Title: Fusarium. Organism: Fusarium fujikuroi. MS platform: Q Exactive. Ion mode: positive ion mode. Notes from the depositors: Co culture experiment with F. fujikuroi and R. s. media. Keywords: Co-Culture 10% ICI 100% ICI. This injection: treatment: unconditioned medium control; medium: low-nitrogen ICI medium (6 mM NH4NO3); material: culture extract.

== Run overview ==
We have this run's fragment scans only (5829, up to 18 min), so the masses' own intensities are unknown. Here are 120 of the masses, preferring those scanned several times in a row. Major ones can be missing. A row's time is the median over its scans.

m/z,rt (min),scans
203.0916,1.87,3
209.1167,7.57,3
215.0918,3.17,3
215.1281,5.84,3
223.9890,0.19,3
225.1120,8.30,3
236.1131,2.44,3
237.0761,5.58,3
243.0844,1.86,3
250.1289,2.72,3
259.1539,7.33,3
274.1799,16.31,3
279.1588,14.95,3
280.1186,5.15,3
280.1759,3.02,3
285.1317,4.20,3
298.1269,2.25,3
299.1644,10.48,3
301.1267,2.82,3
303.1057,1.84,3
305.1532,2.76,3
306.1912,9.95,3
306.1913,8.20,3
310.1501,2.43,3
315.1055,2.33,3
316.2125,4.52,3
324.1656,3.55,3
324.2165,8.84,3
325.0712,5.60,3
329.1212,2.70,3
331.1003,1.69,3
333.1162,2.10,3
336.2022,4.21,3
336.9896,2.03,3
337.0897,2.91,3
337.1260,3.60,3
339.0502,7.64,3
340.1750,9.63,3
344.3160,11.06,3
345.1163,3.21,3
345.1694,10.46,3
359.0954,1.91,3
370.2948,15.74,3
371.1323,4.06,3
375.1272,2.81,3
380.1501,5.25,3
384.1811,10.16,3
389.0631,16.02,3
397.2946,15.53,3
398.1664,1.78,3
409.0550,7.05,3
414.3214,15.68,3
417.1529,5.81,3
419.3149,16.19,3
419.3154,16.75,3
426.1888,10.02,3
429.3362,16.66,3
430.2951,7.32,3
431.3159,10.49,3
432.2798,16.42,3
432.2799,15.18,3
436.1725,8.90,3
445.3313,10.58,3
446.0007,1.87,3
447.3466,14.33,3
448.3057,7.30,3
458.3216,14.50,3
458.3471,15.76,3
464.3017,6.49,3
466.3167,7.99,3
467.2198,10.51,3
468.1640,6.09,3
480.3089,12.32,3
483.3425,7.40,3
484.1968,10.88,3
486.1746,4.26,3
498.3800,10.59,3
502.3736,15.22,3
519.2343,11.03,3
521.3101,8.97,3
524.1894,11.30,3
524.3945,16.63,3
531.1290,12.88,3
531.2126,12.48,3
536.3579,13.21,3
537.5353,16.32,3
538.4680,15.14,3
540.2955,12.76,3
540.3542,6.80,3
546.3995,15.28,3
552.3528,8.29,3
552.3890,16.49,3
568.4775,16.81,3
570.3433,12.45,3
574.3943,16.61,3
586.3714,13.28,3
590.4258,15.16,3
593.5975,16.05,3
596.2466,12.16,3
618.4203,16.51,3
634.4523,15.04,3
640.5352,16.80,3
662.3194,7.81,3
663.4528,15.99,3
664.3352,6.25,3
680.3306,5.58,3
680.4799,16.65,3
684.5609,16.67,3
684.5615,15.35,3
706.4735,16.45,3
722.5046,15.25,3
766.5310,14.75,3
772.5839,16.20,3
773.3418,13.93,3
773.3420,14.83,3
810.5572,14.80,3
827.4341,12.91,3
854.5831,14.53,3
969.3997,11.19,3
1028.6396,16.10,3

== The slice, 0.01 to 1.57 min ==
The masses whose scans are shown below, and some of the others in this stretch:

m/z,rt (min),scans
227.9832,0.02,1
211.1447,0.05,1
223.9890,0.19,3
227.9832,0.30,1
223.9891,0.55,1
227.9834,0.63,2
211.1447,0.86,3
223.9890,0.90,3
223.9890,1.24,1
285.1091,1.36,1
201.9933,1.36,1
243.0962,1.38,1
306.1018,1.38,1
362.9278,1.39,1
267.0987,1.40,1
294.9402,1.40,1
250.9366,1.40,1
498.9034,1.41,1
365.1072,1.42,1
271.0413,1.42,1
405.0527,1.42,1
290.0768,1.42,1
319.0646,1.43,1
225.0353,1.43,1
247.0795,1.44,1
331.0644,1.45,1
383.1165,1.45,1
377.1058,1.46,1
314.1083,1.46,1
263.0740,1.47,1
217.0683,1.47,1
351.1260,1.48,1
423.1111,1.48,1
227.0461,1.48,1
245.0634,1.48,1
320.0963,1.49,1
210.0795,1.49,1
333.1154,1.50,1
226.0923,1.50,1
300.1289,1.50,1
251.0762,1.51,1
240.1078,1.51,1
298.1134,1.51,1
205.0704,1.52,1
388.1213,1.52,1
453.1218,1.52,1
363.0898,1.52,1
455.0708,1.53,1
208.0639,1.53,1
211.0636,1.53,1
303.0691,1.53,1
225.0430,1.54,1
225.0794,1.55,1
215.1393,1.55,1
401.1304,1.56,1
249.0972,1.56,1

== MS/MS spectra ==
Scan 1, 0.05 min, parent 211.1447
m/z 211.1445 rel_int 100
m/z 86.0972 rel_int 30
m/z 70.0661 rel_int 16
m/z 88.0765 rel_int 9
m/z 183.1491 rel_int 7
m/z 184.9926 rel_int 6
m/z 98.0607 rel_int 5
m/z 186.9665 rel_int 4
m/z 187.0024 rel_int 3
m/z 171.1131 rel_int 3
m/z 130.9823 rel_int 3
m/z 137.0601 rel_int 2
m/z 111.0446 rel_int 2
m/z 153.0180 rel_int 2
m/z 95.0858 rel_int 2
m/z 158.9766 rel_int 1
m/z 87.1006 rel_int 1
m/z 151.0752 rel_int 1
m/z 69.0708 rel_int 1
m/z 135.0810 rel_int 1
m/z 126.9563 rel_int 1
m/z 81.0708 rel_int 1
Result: Ion C11H19N2O2+, likely [M+H]+ of C11H18N2O2; structure open. Class: Carboxylic acids and derivatives.
Peak formulas, by exact mass:
70.0661 C4H8N+ loss of C7H11NO2
86.0972 C5H12N+ loss of C6H7NO2
88.0765 C4H10NO+ loss of C7H9NO
95.0858 C7H11+ loss of C4H8N2O2
98.0607 C5H8NO+ loss of C6H11NO
111.0446 C6H7O2+ loss of C5H12N2
137.0601 C8H9O2+ loss of C3H10N2
171.1131 C8H15N2O2+ loss of C3H4
183.1491 C10H19N2O+ loss of CO
211.1445 precursor
Possible structures for C11H18N2O2 [M+H]+ (probability):
Cyclo(proline-leucine), CC(C)CC1NC(=O)C2CCCN2C1=O, p=15%
something else, p=85%

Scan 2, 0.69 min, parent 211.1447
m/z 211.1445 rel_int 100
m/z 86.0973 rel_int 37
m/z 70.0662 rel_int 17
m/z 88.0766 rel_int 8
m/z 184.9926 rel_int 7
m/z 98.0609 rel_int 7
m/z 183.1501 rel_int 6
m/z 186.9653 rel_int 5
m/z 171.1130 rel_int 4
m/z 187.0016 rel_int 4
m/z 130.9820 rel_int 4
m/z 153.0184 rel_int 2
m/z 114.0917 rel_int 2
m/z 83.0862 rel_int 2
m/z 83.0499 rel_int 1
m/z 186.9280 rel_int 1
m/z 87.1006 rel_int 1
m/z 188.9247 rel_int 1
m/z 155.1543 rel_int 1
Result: Ion C11H19N2O2+, likely [M+H]+ of C11H18N2O2; structure open. Class: Carboxylic acids and derivatives.
Peak formulas, by exact mass:
70.0662 C4H8N+ loss of C7H11NO2
83.0862 C6H11+ loss of C5H8N2O2
86.0973 C5H12N+ loss of C6H7NO2
88.0766 C4H10NO+ loss of C7H9NO
98.0609 C5H8NO+ loss of C6H11NO
114.0917 C6H12NO+ loss of C5H7NO
171.1130 C8H15N2O2+ loss of C3H4
183.1501 C10H19N2O+ loss of CO
211.1445 precursor
Possible structures for C11H18N2O2 [M+H]+ (probability):
Cyclo(proline-leucine), CC(C)CC1NC(=O)C2CCCN2C1=O, p=15%
something else, p=85%

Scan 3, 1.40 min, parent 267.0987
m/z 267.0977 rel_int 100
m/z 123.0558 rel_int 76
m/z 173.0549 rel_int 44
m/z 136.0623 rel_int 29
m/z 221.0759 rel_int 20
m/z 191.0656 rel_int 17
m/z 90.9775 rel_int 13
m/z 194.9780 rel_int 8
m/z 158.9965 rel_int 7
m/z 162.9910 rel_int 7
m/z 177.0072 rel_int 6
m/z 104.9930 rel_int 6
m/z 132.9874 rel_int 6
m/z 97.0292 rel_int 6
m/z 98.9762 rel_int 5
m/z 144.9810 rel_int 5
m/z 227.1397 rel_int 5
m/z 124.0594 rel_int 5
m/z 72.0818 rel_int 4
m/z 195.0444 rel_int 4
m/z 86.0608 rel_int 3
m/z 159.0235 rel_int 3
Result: Small ions: 136.0623 C5H6N5+, 123.0558 C6H7N2O+, 97.0292 C5H5O2+, 72.0818 C4H10N+. Commonly read as 136.0623 (protonated adenine), though other structures fit.

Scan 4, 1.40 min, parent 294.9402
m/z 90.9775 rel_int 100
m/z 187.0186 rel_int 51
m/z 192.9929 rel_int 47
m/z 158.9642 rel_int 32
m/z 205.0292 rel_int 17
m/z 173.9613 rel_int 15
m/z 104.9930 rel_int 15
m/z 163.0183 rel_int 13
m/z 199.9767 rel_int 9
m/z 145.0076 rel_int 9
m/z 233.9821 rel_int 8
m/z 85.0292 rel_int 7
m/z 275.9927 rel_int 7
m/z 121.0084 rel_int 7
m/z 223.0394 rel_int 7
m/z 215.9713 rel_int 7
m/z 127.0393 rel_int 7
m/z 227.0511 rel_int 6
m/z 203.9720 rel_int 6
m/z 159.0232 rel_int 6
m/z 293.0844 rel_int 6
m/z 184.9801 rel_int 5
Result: Small ions: 85.0292 C4H5O2+.

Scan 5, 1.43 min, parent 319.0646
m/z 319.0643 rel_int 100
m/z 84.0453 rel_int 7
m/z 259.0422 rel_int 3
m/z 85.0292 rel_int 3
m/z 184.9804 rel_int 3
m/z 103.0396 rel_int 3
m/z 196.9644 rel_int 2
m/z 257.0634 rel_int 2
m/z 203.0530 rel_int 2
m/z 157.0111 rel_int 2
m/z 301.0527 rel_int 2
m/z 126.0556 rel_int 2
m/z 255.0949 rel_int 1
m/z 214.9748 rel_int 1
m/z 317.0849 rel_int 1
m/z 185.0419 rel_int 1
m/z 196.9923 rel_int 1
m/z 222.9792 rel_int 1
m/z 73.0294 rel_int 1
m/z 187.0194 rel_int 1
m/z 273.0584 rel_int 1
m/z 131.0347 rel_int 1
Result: Best ion formula, uncertain: C10H16NaO10+.

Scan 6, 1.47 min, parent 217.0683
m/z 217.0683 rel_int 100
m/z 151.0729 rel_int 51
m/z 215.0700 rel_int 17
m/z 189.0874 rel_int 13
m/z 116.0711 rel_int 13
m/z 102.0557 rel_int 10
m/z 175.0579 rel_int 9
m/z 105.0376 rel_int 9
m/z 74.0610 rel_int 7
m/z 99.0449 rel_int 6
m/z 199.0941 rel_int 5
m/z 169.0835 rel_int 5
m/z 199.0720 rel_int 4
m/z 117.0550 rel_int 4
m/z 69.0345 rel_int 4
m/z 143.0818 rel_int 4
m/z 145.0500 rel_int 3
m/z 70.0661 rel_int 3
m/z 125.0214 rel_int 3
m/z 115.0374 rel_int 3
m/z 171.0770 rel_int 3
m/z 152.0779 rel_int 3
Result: Losses from the precursor: C2H2O to 175.0579. Small ions: 171.0770 C7H11N2O3+, 143.0818 C6H11N2O2+, 117.0550 C5H9O3+.

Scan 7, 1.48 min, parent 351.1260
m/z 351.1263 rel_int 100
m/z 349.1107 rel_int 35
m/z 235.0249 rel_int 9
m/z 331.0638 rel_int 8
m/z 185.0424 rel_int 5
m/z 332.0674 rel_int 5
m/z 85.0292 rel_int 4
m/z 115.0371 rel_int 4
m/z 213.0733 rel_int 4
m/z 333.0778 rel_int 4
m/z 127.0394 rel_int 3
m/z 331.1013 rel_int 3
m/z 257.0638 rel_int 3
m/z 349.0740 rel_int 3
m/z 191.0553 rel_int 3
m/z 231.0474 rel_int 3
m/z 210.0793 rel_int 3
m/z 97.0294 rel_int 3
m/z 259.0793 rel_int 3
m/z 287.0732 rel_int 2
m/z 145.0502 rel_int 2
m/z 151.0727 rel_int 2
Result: Best ion formula, uncertain: C12H24NaO10+.

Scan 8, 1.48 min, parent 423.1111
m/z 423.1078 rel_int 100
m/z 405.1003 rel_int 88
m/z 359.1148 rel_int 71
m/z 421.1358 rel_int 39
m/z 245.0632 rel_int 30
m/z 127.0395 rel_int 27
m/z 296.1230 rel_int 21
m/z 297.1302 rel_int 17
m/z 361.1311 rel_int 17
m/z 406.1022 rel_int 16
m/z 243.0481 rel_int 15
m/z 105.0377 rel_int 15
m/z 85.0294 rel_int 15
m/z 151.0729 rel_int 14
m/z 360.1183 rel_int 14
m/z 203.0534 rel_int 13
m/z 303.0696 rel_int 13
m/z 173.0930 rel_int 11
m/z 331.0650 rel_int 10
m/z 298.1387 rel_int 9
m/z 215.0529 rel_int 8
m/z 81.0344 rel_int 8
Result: Losses from the precursor: C6H12O6 to 243.0481. Small ions: 127.0395 C6H7O3+, 85.0294 C4H5O2+, 81.0344 C5H5O+.

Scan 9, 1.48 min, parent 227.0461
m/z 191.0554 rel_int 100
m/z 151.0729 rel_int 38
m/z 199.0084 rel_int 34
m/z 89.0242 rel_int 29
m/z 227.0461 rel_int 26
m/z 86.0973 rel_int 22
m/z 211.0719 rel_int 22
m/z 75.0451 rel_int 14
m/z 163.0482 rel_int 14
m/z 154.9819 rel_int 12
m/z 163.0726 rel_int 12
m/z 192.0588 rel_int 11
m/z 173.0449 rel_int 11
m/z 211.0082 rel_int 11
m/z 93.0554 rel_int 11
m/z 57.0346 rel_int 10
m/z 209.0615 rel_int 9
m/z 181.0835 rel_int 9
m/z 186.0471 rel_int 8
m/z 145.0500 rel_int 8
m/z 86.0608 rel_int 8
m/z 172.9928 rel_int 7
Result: Small ions: 89.0242 C3H5O3+, 75.0451 C3H7O2+.

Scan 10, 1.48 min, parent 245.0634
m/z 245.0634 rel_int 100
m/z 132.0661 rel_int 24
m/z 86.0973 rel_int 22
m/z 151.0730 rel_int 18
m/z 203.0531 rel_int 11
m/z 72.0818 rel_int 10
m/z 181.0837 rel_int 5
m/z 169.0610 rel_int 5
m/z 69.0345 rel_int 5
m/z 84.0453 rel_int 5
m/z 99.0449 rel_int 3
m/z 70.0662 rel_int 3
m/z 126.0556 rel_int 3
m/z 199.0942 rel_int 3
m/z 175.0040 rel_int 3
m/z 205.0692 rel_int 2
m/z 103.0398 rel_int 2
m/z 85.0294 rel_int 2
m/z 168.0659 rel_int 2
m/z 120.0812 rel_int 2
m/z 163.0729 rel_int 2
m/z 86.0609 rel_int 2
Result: Losses from the precursor: C2H2O to 203.0531. Small ions: 169.0610 C7H9N2O3+, 126.0556 C6H8NO2+, 103.0398 C4H7O3+, 99.0449 C5H7O2+, 86.0609 C4H8NO+, 85.0294 C4H5O2+, 84.0453 C4H6NO+. Commonly read as 84.0453 (glutamate or glutamine fragment), though other structures fit.

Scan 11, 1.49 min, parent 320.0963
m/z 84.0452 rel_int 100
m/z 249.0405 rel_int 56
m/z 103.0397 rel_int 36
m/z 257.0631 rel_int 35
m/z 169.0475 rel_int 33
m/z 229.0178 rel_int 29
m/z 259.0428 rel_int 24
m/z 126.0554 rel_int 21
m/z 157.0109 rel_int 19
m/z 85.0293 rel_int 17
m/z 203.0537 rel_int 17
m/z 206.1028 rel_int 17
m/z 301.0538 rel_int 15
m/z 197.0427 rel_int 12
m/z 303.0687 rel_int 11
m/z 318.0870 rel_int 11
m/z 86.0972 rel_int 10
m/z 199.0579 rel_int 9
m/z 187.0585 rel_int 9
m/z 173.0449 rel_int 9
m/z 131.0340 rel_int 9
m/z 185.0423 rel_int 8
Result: Small ions: 126.0554 C6H8NO2+, 103.0397 C4H7O3+, 86.0972 C5H12N+, 85.0293 C4H5O2+, 84.0452 C4H6NO+. Commonly read as 84.0452 (glutamate or glutamine fragment), though other structures fit.

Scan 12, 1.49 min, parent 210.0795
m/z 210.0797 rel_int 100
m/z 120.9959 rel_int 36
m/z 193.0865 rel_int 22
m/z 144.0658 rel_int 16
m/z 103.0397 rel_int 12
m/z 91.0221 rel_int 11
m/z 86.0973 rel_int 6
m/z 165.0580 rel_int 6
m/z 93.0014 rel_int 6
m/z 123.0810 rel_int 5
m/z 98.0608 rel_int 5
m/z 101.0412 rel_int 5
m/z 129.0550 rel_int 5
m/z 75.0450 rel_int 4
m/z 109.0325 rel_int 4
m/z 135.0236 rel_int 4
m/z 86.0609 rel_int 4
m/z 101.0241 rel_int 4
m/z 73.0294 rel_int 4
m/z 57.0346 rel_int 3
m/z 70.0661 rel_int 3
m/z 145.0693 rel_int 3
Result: Best ion formula, uncertain: C7H16NO4S+.
Peak formulas, by exact mass:
57.0346 C3H5O+ loss of C4H11NO3S
70.0661 C4H8N+ loss of C3H8O4S
73.0294 C3H5O2+ loss of C4H11NO2S
75.0450 C3H7O2+ loss of C4H9NO2S
86.0609 C4H8NO+ loss of C3H8O3S
86.0973 C5H12N+ loss of C2H4O4S
91.0221 C3H7OS+ loss of C4H9NO3
93.0014 C2H5O2S+ loss of C5H11NO2
98.0608 C5H8NO+
101.0241 C4H5O3+
103.0397 C4H7O3+ loss of C3H9NOS
109.0325 C3H9O2S+ loss of C4H7NO2
120.9959 C3H5O3S+ loss of C4H11NO
129.0550 C6H9O3+
144.0658 C6H10NO3+
165.0580 C6H13O3S+ loss of CH3NO
210.0797 precursor
Possible structures for C7H15NO4S [M+H]+ (probability):
3[N-Morpholino]propane sulfonic acid, O=S(=O)(O)CCCN1CCOCC1, p=21%
something else, p=79%

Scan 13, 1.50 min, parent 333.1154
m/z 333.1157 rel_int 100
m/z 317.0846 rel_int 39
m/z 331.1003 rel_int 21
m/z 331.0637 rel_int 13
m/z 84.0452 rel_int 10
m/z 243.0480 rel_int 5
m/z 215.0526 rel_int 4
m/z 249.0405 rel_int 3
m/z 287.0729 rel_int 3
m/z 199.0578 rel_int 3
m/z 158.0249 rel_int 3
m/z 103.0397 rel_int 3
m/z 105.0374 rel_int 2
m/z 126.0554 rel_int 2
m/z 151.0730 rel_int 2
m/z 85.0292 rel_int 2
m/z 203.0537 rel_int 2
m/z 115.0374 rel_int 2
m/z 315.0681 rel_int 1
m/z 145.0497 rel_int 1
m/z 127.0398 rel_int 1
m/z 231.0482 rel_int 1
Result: Small ions: 126.0554 C6H8NO2+, 103.0397 C4H7O3+, 85.0292 C4H5O2+, 84.0452 C4H6NO+. Commonly read as 84.0452 (glutamate or glutamine fragment), though other structures fit.

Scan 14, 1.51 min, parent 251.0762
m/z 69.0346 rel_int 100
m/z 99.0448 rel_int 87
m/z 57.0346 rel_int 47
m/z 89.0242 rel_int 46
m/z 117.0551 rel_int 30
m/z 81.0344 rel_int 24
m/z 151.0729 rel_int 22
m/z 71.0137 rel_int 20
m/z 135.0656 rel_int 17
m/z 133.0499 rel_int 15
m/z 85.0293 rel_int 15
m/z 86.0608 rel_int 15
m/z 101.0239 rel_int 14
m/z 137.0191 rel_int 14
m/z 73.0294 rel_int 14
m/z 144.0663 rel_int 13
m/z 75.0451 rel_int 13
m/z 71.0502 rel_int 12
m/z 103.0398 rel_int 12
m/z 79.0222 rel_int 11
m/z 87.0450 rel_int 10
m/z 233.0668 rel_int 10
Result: Ion C9H15O8+, likely [M+H]+ of C9H14O8; structure open.
Peak formulas, by exact mass:
57.0346 C3H5O+ loss of C6H10O7
69.0346 C4H5O+ loss of C5H10O7
71.0137 C3H3O2+ loss of C6H12O6
71.0502 C4H7O+ loss of C5H8O7
73.0294 C3H5O2+ loss of C6H10O6
75.0451 C3H7O2+ loss of C6H8O6
81.0344 C5H5O+ loss of C4H10O7
85.0293 C4H5O2+ loss of C5H10O6
87.0450 C4H7O2+ loss of C5H8O6
89.0242 C3H5O3+ loss of C6H10O5
99.0448 C5H7O2+ loss of C4H8O6
101.0239 C4H5O3+ loss of C5H10O5
103.0398 C4H7O3+ loss of C5H8O5
117.0551 C5H9O3+ loss of C4H6O5
133.0499 C5H9O4+ loss of C4H6O4
135.0656 C5H11O4+ loss of C4H4O4
233.0668 C9H13O7+ loss of H2O
Possible structures for C9H14O8 [M+H]+ (probability):
O=C(O)C=CC(=O)OCC(O)C(O)C(O)CO, p=12%
something else, p=88%

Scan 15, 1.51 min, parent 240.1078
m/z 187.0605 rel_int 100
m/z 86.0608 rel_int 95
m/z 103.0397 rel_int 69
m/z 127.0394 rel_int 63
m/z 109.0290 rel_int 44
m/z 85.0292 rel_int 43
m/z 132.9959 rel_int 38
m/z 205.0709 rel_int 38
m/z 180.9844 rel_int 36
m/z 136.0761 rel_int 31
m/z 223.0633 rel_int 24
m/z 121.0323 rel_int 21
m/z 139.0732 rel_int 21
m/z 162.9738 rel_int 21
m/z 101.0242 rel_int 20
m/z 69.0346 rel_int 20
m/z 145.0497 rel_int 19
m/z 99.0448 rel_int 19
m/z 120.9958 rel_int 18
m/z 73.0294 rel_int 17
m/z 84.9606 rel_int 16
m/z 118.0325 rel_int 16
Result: Ion formula C8H18NO7+; adduct and structure open.
Peak formulas, by exact mass:
69.0346 C4H5O+
73.0294 C3H5O2+ loss of C5H13NO5
85.0292 C4H5O2+
99.0448 C5H7O2+
101.0242 C4H5O3+
103.0397 C4H7O3+ loss of C4H11NO4
109.0290 C6H5O2+
127.0394 C6H7O3+
145.0497 C6H9O4+
187.0605 C8H11O5+ loss of 2 H2O + NH3
205.0709 C8H13O6+ loss of H2O + NH3

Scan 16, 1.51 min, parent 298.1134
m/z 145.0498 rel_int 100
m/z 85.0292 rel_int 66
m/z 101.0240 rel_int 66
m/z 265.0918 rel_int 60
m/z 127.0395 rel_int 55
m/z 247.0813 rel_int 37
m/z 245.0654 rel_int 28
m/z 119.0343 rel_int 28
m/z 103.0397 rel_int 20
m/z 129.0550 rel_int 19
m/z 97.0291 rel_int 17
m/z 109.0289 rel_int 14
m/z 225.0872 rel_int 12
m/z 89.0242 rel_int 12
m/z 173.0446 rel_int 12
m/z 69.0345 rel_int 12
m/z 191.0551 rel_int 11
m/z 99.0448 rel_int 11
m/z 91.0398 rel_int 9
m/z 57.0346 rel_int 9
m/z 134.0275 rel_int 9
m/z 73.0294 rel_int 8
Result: Ion C10H20NO9+, likely [M+NH4]+ of C10H16O9; structure open.
Peak formulas, by exact mass:
57.0346 C3H5O+
69.0345 C4H5O+
73.0294 C3H5O2+
85.0292 C4H5O2+
89.0242 C3H5O3+
91.0398 C3H7O3+
97.0291 C5H5O2+
99.0448 C5H7O2+ loss of C5H13NO7
101.0240 C4H5O3+ loss of C6H15NO6
103.0397 C4H7O3+ loss of C6H13NO6
109.0289 C6H5O2+
119.0343 C4H7O4+ loss of C6H13NO5
127.0395 C6H7O3+
129.0550 C6H9O3+ loss of C4H11NO6
145.0498 C6H9O4+ loss of C4H11NO5
173.0446 C7H9O5+
191.0551 C7H11O6+ loss of C3H9NO3
245.0654 C10H13O7+ loss of 2 H2O + NH3

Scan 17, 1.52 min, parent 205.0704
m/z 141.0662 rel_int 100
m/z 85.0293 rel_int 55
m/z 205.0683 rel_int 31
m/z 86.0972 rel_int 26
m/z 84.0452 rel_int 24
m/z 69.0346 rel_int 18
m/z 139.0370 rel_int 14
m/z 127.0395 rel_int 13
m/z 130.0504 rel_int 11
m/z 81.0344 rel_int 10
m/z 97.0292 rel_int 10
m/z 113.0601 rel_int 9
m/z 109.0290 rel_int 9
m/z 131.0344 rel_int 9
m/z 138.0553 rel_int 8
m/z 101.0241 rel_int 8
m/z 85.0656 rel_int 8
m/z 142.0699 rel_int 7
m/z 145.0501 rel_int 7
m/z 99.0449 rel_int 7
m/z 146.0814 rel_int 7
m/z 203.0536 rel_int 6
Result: Small ions: 141.0662 C6H9N2O2+, 138.0553 C7H8NO2+, 130.0504 C5H8NO3+, 127.0395 C6H7O3+, 113.0601 C6H9O2+, 101.0241 C4H5O3+, 99.0449 C5H7O2+, 97.0292 C5H5O2+, 85.0656 C5H9O+, 85.0293 C4H5O2+, 84.0452 C4H6NO+, 81.0344 C5H5O+. Commonly read as 84.0452 (glutamate or glutamine fragment), though other structures fit.

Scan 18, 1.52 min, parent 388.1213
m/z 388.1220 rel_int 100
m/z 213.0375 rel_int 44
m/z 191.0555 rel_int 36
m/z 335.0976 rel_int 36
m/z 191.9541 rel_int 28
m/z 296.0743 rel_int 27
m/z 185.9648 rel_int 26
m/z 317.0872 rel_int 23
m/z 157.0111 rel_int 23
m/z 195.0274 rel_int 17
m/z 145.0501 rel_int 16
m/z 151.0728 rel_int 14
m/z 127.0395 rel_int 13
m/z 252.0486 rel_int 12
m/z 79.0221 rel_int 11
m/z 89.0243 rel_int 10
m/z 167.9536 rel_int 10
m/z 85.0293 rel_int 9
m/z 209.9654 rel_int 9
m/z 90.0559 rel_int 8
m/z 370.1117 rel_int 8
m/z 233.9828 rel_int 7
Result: Best ion formula, uncertain: C14H23NNaO10+. Another ion of the same compound would help confirm this.
Peak formulas, by exact mass:
85.0293 C4H5O2+
89.0243 C3H5O3+
90.0559 C3H8NO2+
127.0395 C6H7O3+
145.0501 C6H9O4+
151.0728 C7H12NaO2+
157.0111 C4H6NaO5+
185.9648 C3HNNaO7+
191.0555 C7H11O6+ loss of C7H12NNaO4
195.0274 C7H8NaO5+ loss of C7H15NO5
213.0375 C7H10NaO6+ loss of C7H13NO4
252.0486 C9H11NNaO6+ loss of C5H12O4
296.0743 C11H15NNaO7+ loss of C3H8O3
317.0872 C13H17O9+
370.1117 C14H21NNaO9+ loss of H2O
388.1220 precursor

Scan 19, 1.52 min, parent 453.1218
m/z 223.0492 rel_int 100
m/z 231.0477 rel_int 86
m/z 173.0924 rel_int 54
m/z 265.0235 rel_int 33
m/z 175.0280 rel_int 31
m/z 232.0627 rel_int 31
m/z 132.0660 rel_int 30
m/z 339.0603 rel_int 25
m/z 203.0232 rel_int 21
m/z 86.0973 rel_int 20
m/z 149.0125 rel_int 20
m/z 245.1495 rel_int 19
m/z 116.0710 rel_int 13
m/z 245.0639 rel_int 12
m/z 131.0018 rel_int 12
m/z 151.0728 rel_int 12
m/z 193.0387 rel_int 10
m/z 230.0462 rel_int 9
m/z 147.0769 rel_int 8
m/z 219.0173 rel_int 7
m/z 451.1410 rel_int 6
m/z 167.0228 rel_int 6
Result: Small ions: 173.0924 C7H13N2O3+, 147.0769 C5H11N2O3+, 132.0660 C5H10NO3+, 116.0710 C5H10NO2+, 86.0973 C5H12N+. Commonly read as 86.0973 (leucine or isoleucine immonium), though other structures fit.

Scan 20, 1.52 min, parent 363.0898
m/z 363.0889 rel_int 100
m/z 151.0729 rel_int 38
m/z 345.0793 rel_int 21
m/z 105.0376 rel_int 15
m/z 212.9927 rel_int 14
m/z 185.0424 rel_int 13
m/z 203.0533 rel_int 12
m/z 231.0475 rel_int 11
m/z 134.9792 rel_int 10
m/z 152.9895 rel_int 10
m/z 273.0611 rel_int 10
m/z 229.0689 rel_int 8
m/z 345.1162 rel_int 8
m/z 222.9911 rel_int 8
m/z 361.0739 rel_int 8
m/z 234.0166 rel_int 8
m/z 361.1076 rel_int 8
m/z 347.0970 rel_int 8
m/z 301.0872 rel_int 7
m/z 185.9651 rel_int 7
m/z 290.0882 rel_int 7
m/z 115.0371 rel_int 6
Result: Ion C12H20NaO11+, likely [M+Na]+ of C12H20O11; structure open.
Peak formulas, by exact mass:
115.0371 C3H8NaO3+
151.0729 C7H12NaO2+
185.0424 C6H10NaO5+ loss of C6H10O6
203.0533 C6H12NaO6+ loss of C6H8O5
229.0689 C8H14NaO6+ loss of C4H6O5
231.0475 C7H12NaO7+ loss of C5H8O4
273.0611 C11H13O8+
345.0793 C12H18NaO10+ loss of H2O
363.0889 precursor

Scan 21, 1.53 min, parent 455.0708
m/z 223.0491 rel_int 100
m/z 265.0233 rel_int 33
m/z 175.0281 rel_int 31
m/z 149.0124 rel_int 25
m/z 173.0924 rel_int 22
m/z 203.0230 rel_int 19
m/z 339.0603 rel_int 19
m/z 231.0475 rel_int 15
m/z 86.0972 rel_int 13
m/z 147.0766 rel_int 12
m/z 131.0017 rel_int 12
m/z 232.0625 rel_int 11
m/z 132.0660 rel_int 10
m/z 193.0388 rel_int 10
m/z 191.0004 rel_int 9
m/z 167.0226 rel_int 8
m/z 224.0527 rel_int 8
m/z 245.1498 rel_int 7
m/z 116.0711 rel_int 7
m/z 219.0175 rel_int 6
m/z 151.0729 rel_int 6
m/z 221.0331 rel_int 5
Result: Small ions: 173.0924 C7H13N2O3+, 147.0766 C5H11N2O3+, 132.0660 C5H10NO3+, 116.0711 C5H10NO2+, 86.0972 C5H12N+.

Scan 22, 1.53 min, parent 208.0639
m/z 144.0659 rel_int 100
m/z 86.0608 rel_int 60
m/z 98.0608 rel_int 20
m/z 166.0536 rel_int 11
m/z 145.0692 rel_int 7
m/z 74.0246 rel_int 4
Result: Ion C7H14NO4S+, likely [M+H]+ of C7H13NO4S; structure open. Class: Carboxylic acids and derivatives.
Peak formulas, by exact mass:
74.0246 C2H4NO2+ loss of C5H10O2S
86.0608 C4H8NO+ loss of C3H6O3S
98.0608 C5H8NO+ loss of C2H6O3S
144.0659 C6H10NO3+ loss of CH4OS
166.0536 C5H12NO3S+ loss of C2H2O
Possible structures for C7H13NO4S [M+H]+ (probability):
N-Acetylmethionine sulfoxide, CC(=O)NC(CCS(C)=O)C(=O)O, p=20%
something else, p=80%

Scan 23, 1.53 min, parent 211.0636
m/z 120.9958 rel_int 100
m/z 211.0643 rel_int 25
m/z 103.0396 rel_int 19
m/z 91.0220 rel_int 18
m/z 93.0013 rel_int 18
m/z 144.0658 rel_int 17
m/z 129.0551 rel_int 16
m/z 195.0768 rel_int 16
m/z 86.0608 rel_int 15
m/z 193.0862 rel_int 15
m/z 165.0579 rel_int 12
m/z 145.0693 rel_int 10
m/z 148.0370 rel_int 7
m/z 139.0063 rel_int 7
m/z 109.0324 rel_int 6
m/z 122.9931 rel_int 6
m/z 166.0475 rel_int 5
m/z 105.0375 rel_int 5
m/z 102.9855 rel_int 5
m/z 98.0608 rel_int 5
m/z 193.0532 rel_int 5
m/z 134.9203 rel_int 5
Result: Best ion formula, uncertain: C7H15O5S+.
Peak formulas, by exact mass:
91.0220 C3H7OS+ loss of C4H8O4
93.0013 C2H5O2S+ loss of C5H10O3
102.9855 C3H3O2S+
103.0396 C4H7O3+ loss of C3H8O2S
105.0375 C4H9OS+ loss of C3H6O4
109.0324 C3H9O2S+ loss of C4H6O3
120.9958 C3H5O3S+ loss of C4H10O2
129.0551 C6H9O3+
139.0063 C3H7O4S+ loss of C4H8O
165.0579 C6H13O3S+ loss of CH2O2
193.0532 C7H13O4S+ loss of H2O
211.0643 precursor

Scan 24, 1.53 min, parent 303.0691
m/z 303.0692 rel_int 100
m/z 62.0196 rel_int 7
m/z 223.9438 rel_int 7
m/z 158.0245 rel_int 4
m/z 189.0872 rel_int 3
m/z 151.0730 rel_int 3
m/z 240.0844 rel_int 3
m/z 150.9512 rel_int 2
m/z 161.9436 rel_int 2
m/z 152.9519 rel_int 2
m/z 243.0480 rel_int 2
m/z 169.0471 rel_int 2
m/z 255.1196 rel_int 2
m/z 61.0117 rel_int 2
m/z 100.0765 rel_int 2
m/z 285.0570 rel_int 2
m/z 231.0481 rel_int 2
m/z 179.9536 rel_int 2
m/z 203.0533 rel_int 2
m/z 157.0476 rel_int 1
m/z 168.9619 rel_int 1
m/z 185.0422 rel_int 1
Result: Elutes with scan 16, and together they fit one molecule, C10H16O9, as [M+NH4]+ there and [M+Na]+ here. The ion is then C10H16NaO9+.

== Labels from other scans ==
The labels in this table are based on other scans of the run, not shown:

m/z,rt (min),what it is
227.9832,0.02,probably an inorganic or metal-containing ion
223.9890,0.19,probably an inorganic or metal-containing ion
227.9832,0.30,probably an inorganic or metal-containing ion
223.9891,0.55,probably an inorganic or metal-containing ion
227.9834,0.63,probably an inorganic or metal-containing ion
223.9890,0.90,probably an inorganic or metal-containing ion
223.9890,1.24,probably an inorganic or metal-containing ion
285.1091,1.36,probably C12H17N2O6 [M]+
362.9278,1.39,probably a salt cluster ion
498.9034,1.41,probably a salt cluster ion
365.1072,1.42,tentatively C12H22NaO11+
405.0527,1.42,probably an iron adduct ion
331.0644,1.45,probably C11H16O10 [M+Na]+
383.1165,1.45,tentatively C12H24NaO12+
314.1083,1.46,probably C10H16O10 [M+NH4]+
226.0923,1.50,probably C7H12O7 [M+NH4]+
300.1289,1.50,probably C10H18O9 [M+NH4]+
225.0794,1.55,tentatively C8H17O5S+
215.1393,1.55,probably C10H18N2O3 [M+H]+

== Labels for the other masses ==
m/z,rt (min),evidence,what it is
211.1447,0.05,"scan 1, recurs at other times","probably C11H18N2O2 [M+H]+ (perhaps background, or a peak's tail)"
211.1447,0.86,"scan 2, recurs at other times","probably C11H18N2O2 [M+H]+ (perhaps background, or a peak's tail)"
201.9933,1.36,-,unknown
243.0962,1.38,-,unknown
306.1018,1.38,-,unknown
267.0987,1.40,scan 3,unknown
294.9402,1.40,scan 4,unknown
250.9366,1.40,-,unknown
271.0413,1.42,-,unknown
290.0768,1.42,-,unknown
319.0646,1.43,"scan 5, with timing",probably [M+Na]+ of the molecule that gives 314.1083 (C10H16O10)
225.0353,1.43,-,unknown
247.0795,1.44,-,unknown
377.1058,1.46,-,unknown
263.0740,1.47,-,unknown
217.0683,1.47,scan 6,unknown
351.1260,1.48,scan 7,tentatively C12H24NaO10+
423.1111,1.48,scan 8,unknown
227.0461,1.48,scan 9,unknown
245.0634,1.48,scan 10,unknown
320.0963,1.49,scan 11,unknown
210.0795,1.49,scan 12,tentatively C7H16NO4S+
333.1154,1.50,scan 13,unknown
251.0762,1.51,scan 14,probably C9H14O8 [M+H]+
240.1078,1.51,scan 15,C8H18NO7+
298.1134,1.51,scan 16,probably C10H16O9 [M+NH4]+
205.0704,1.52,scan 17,unknown
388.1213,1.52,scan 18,tentatively C14H23NNaO10+
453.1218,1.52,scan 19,unknown
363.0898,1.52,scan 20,probably C12H20O11 [M+Na]+
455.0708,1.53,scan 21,unknown
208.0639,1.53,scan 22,probably C7H13NO4S [M+H]+
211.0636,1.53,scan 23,tentatively C7H15O5S+
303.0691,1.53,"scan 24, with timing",probably [M+Na]+ of the molecule that gives 298.1134 (C10H16O9)
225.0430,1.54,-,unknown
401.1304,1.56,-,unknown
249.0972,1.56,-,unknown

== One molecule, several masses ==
- At 1.46 min, 2 masses probably come from one molecule, C10H16O10: 314.1083 [M+NH4]+ and 319.0646 [M+Na]+.
- At 1.51 min, 2 masses probably come from one molecule, C10H16O9: 298.1134 [M+NH4]+ and 303.0691 [M+Na]+.